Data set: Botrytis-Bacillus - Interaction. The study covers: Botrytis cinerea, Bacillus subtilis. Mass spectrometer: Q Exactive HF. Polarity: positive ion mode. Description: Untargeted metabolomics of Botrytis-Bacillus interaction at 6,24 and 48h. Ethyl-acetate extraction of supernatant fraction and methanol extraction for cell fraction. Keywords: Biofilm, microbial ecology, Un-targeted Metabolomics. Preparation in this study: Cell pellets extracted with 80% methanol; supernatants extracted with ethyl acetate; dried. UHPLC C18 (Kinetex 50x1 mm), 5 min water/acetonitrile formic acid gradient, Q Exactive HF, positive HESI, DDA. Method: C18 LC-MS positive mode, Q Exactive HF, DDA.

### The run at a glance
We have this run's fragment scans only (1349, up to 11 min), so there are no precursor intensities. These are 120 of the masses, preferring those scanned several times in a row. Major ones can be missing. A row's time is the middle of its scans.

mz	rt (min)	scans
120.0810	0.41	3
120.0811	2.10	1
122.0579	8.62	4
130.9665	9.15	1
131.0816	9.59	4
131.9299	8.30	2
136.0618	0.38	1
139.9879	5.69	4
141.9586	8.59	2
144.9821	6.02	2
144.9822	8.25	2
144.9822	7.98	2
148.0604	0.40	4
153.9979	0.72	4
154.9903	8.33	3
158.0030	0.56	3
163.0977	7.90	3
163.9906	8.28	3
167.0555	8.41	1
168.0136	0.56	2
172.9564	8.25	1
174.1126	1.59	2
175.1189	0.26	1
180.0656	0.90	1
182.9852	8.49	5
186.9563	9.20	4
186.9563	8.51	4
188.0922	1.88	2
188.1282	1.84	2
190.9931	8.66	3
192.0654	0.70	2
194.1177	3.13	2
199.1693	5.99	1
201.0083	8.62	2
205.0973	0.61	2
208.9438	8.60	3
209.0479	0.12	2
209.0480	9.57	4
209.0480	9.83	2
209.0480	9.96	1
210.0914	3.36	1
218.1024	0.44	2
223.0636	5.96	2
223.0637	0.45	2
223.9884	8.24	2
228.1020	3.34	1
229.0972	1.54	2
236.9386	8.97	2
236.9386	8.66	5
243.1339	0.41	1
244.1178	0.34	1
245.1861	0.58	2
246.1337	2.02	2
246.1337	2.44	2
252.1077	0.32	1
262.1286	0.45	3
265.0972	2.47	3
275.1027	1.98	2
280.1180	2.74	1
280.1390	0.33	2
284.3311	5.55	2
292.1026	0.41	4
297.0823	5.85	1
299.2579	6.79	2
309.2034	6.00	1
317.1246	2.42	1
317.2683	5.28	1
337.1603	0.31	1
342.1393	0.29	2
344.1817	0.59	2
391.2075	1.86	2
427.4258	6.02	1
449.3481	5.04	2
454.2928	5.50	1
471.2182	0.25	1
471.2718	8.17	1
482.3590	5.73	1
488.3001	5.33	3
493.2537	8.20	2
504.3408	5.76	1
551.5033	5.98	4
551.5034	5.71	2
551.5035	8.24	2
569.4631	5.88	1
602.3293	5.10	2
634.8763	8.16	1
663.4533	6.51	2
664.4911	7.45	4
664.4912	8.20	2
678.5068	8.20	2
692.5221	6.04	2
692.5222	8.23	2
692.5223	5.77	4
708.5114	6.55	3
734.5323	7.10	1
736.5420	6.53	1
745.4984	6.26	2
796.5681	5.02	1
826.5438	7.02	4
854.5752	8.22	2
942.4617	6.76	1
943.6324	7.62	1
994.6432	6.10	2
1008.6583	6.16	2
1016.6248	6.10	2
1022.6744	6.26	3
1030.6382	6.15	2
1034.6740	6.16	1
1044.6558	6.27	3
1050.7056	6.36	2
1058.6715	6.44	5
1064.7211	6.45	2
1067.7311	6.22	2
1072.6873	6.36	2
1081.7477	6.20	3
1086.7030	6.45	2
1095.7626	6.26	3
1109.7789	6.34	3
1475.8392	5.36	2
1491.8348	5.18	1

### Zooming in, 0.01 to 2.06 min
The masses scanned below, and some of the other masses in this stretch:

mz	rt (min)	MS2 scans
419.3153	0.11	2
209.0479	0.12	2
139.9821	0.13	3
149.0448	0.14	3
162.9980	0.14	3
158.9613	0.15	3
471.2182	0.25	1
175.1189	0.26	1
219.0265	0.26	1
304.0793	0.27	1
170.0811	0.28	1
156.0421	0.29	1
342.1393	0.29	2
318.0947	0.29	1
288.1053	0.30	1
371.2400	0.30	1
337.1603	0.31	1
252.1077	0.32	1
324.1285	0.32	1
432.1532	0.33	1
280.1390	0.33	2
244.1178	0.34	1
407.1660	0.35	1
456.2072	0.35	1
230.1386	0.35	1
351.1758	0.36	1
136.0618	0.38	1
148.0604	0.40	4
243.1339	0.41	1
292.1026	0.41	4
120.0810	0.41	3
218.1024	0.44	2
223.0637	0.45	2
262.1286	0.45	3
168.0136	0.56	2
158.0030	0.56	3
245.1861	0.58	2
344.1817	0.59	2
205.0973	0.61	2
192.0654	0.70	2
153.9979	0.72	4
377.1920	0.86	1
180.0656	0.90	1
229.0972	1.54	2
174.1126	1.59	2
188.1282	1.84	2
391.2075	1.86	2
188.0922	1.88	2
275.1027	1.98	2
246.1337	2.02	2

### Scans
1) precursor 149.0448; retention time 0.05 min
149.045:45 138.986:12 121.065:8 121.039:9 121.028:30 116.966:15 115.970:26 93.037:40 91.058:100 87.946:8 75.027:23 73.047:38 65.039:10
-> Not annotated.

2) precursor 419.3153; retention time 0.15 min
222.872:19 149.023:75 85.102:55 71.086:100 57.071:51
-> Assigned ions: 149.023 C8H5O3+, 71.086 C5H11+. C26H43O4+; most likely C26H42O4 as [M+H]+. No structure assigned. Estimated probability 0.98. Likely class: Benzene and substituted derivatives.

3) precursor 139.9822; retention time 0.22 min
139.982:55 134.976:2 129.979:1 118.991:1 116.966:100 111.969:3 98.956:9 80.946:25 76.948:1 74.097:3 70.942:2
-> Likely inorganic or metal-containing ion. Estimated probability 0.80.

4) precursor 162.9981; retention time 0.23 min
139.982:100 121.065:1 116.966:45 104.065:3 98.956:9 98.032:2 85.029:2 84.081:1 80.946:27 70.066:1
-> Likely inorganic or metal-containing ion. Estimated probability 0.80.

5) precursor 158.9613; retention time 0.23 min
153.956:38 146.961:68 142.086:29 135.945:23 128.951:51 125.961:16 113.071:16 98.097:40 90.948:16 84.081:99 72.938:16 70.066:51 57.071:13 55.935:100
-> Likely salt cluster ion. Estimated probability 0.96.

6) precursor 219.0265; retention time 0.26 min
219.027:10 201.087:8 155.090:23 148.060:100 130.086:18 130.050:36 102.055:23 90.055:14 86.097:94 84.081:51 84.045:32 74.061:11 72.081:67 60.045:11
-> By mass alone: 130.050 C5H8NO3+, 102.055 C4H8NO2+, 90.055 C3H8NO2+, 84.045 C4H6NO+, 74.061 C3H8NO+. Often a marker: 84.045 (glutamate or glutamine fragment); isomers are possible.

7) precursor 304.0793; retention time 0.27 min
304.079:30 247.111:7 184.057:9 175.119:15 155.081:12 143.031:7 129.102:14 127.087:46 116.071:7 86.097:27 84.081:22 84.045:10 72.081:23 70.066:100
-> By mass alone: 127.087 C6H11N2O+, 86.097 C5H12N+, 84.081 C5H10N+, 72.081 C4H10N+, 70.066 C4H8N+. Often a marker: 86.097 (leucine or isoleucine immonium), 84.081 (lysine or pipecolate immonium), 70.066 (proline immonium); isomers are possible.

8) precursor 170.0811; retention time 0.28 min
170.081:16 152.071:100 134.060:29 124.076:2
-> Neutral losses: H2O to 152.071, 2 H2O to 134.060. Fragment formulas: 152.071 C8H10NO2+, 134.060 C8H8NO+. [M+H]+ of C8H11NO3; probably pyridoxine, Cc1ncc(CO)c(CO)c1O or a near isomer. Estimated probability 0.85. Likely class: Pyridines and derivatives.
Candidates for C8H11NO3 [M+H]+, with the chance of each:
- pyridoxine, Cc1ncc(CO)c(CO)c1O 0.46
- not listed 0.54

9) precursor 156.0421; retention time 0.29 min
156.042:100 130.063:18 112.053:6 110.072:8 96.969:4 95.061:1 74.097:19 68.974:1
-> The ion is C8H7NNaO+. Another ion of the same compound would help confirm this.

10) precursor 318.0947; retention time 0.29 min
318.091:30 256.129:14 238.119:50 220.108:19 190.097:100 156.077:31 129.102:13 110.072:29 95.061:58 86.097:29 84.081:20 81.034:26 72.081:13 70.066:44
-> Tentative composition C14H17NNaO6+. Another ion of the same compound would help confirm this. Estimated probability 0.52.

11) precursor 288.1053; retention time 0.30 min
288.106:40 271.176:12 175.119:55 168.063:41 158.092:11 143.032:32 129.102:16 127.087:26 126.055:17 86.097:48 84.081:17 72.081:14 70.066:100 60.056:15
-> Assigned product ions: 168.063 C6H11NNaO3+, 86.097 C5H12N+, 70.066 C4H8N+. Tentative composition C10H19NNaO7+. Estimated probability 0.65.

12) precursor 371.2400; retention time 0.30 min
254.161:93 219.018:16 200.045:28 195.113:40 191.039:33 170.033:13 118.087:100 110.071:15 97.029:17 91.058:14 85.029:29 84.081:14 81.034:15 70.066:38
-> By mass alone: 118.087 C5H12NO2+, 110.071 C5H8N3+, 97.029 C5H5O2+, 85.029 C4H5O2+, 70.066 C4H8N+. Often a marker: 110.071 (histidine immonium), 70.066 (proline immonium); isomers are possible. Candidate ion formulas, none certain: C16H31N6O4+, score 0.17.

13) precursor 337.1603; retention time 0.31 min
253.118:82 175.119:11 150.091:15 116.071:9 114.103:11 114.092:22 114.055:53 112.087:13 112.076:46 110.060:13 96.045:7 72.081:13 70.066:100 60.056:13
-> Peaks explained: 253.118 C12H17N2O4+, 114.055 C5H8NO2+, 70.066 C4H8N+. C13H25N2O8+; most likely C13H24N2O8 as [M+H]+. No structure assigned. Estimated probability 0.88.
Candidates for C13H24N2O8 [M+H]+, with the chance of each:
- CC(=O)NC(CCCNCC(=O)C(O)C(O)C(O)CO)C(=O)O (in silico) 0.17
- not listed 0.83

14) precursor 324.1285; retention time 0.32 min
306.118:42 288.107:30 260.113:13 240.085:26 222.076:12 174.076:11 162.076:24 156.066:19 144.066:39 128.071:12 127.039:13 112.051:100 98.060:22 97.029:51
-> Neutral losses: H2O to 306.118, 2 H2O to 288.107, C6H10O5 to 162.076, C6H12O6 to 144.066. Fragment formulas: 162.076 C6H12NO4+, 144.066 C6H10NO3+, 97.029 C5H5O2+. C12H22NO9+; most likely C12H21NO9 as [M+H]+. No structure assigned. Estimated probability 0.77.
Candidates for C12H21NO9 [M+H]+, with the chance of each:
- O=C(O)CCCC(NCC1(O)OC(CO)C(O)C1O)C(=O)O (in silico) 0.14
- O=C(O)CCCC(NCC(=O)C(O)C(O)C(O)CO)C(=O)O (in silico) 0.04
- not listed 0.82

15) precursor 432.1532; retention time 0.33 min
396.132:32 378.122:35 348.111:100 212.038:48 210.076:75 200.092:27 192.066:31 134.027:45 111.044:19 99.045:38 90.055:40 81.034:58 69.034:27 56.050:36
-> Neutral losses: 2 H2O to 396.132, 3 H2O to 378.122. By mass alone: 99.045 C5H7O2+, 90.055 C3H8NO2+, 81.034 C5H5O+, 69.034 C4H5O+, 56.050 C3H6N+. Candidate ion formulas, none certain: C15H30NO11S+, score 0.39.

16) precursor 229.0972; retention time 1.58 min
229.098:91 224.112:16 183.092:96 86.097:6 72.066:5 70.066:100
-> Assigned product ions: 183.092 C12H11N2+, 70.066 C4H8N+. The ion is C13H13N2O2+. Estimated probability 0.99.
Candidates for C13H12N2O2 [M+H]+, with the chance of each:
- 1,4,5,10-tetrahydrophenazine-1-carboxylic acid, O=C(O)C1C=CCC2=C1Nc1ccccc1N2 0.10
- not listed 0.90

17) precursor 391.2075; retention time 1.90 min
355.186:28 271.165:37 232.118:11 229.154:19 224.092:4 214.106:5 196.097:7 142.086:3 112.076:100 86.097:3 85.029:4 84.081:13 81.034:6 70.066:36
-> Fragment formulas: 232.118 C10H18NO5+, 229.154 C11H21N2O3+, 196.097 C10H14NO3+, 112.076 C6H10NO+, 84.081 C5H10N+, 70.066 C4H8N+. C17H31N2O8+; most likely C17H30N2O8 as [M+H]+. No structure assigned. Estimated probability 0.94. Likely class: Carboxylic acids and derivatives.

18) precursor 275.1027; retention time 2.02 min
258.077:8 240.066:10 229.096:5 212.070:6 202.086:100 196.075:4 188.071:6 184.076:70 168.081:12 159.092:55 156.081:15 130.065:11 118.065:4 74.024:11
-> Assigned ions: 202.086 C12H12NO2+, 184.076 C12H10NO+, 159.092 C10H11N2+, 156.081 C11H10N+. Formula C14H14N2O4 ([M+H]+), rings plus double bonds: 9. No structure assigned.

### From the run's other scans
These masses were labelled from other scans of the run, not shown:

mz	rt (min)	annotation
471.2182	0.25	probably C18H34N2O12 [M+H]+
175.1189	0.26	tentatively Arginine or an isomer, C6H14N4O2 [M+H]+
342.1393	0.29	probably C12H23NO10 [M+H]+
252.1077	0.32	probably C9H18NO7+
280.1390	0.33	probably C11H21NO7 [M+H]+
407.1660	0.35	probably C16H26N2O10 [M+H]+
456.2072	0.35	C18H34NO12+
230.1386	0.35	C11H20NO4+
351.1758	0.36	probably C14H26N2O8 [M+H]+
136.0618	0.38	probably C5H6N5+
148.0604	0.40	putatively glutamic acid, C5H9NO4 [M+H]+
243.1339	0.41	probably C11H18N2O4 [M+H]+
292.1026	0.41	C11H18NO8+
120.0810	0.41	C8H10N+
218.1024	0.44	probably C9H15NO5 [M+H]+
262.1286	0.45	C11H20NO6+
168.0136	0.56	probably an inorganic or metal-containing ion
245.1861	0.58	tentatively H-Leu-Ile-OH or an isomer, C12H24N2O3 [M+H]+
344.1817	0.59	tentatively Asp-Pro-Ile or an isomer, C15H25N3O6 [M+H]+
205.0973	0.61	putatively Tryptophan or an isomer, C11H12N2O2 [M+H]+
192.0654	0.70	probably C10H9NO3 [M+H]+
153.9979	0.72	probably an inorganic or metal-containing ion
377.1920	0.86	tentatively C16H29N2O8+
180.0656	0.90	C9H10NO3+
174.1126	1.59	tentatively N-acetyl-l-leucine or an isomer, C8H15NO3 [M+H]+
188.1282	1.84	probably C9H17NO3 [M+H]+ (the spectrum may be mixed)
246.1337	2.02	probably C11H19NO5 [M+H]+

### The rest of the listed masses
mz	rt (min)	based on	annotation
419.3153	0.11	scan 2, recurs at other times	probably C26H42O4 [M+H]+ (perhaps background, or a peak's tail)
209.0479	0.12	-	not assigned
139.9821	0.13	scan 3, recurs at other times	probably an inorganic or metal-containing ion (perhaps background, or a peak's tail)
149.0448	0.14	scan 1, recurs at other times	not assigned (perhaps background, or a peak's tail)
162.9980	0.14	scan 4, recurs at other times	probably an inorganic or metal-containing ion (perhaps background, or a peak's tail)
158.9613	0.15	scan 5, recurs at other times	probably a salt cluster ion (perhaps background, or a peak's tail)
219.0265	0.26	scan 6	not assigned
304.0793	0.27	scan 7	not assigned
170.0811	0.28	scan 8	likely pyridoxine or an isomer, C8H11NO3 [M+H]+
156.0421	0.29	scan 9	probably C8H7NNaO+
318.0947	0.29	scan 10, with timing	tentatively C14H17NNaO6+, though it may just be [M+K]+ of the molecule that gives 280.1390 (C11H21NO7)
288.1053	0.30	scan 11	tentatively C10H19NNaO7+
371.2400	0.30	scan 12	not assigned
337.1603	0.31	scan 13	probably C13H24N2O8 [M+H]+
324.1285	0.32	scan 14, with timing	probably [M+H-H2O]+ of the molecule that gives 342.1393 (C12H23NO10)
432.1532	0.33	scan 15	not assigned
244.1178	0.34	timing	probably [M+H-2H2O]+ of the molecule that gives 280.1390 (C11H21NO7)
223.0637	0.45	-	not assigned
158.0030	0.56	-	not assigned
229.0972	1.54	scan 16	C13H13N2O2+
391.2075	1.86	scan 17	probably C17H30N2O8 [M+H]+
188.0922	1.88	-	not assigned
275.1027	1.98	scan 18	probably C14H14N2O4 [M+H]+

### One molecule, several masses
- At 0.29 min, 2 masses probably come from one molecule, C12H23NO10: 342.1393 [M+H]+ and 324.1285 [M+H-H2O]+.
- At 0.33 min, 2 masses probably come from one molecule, C11H21NO7: 280.1390 [M+H]+ and 244.1178 [M+H-2H2O]+.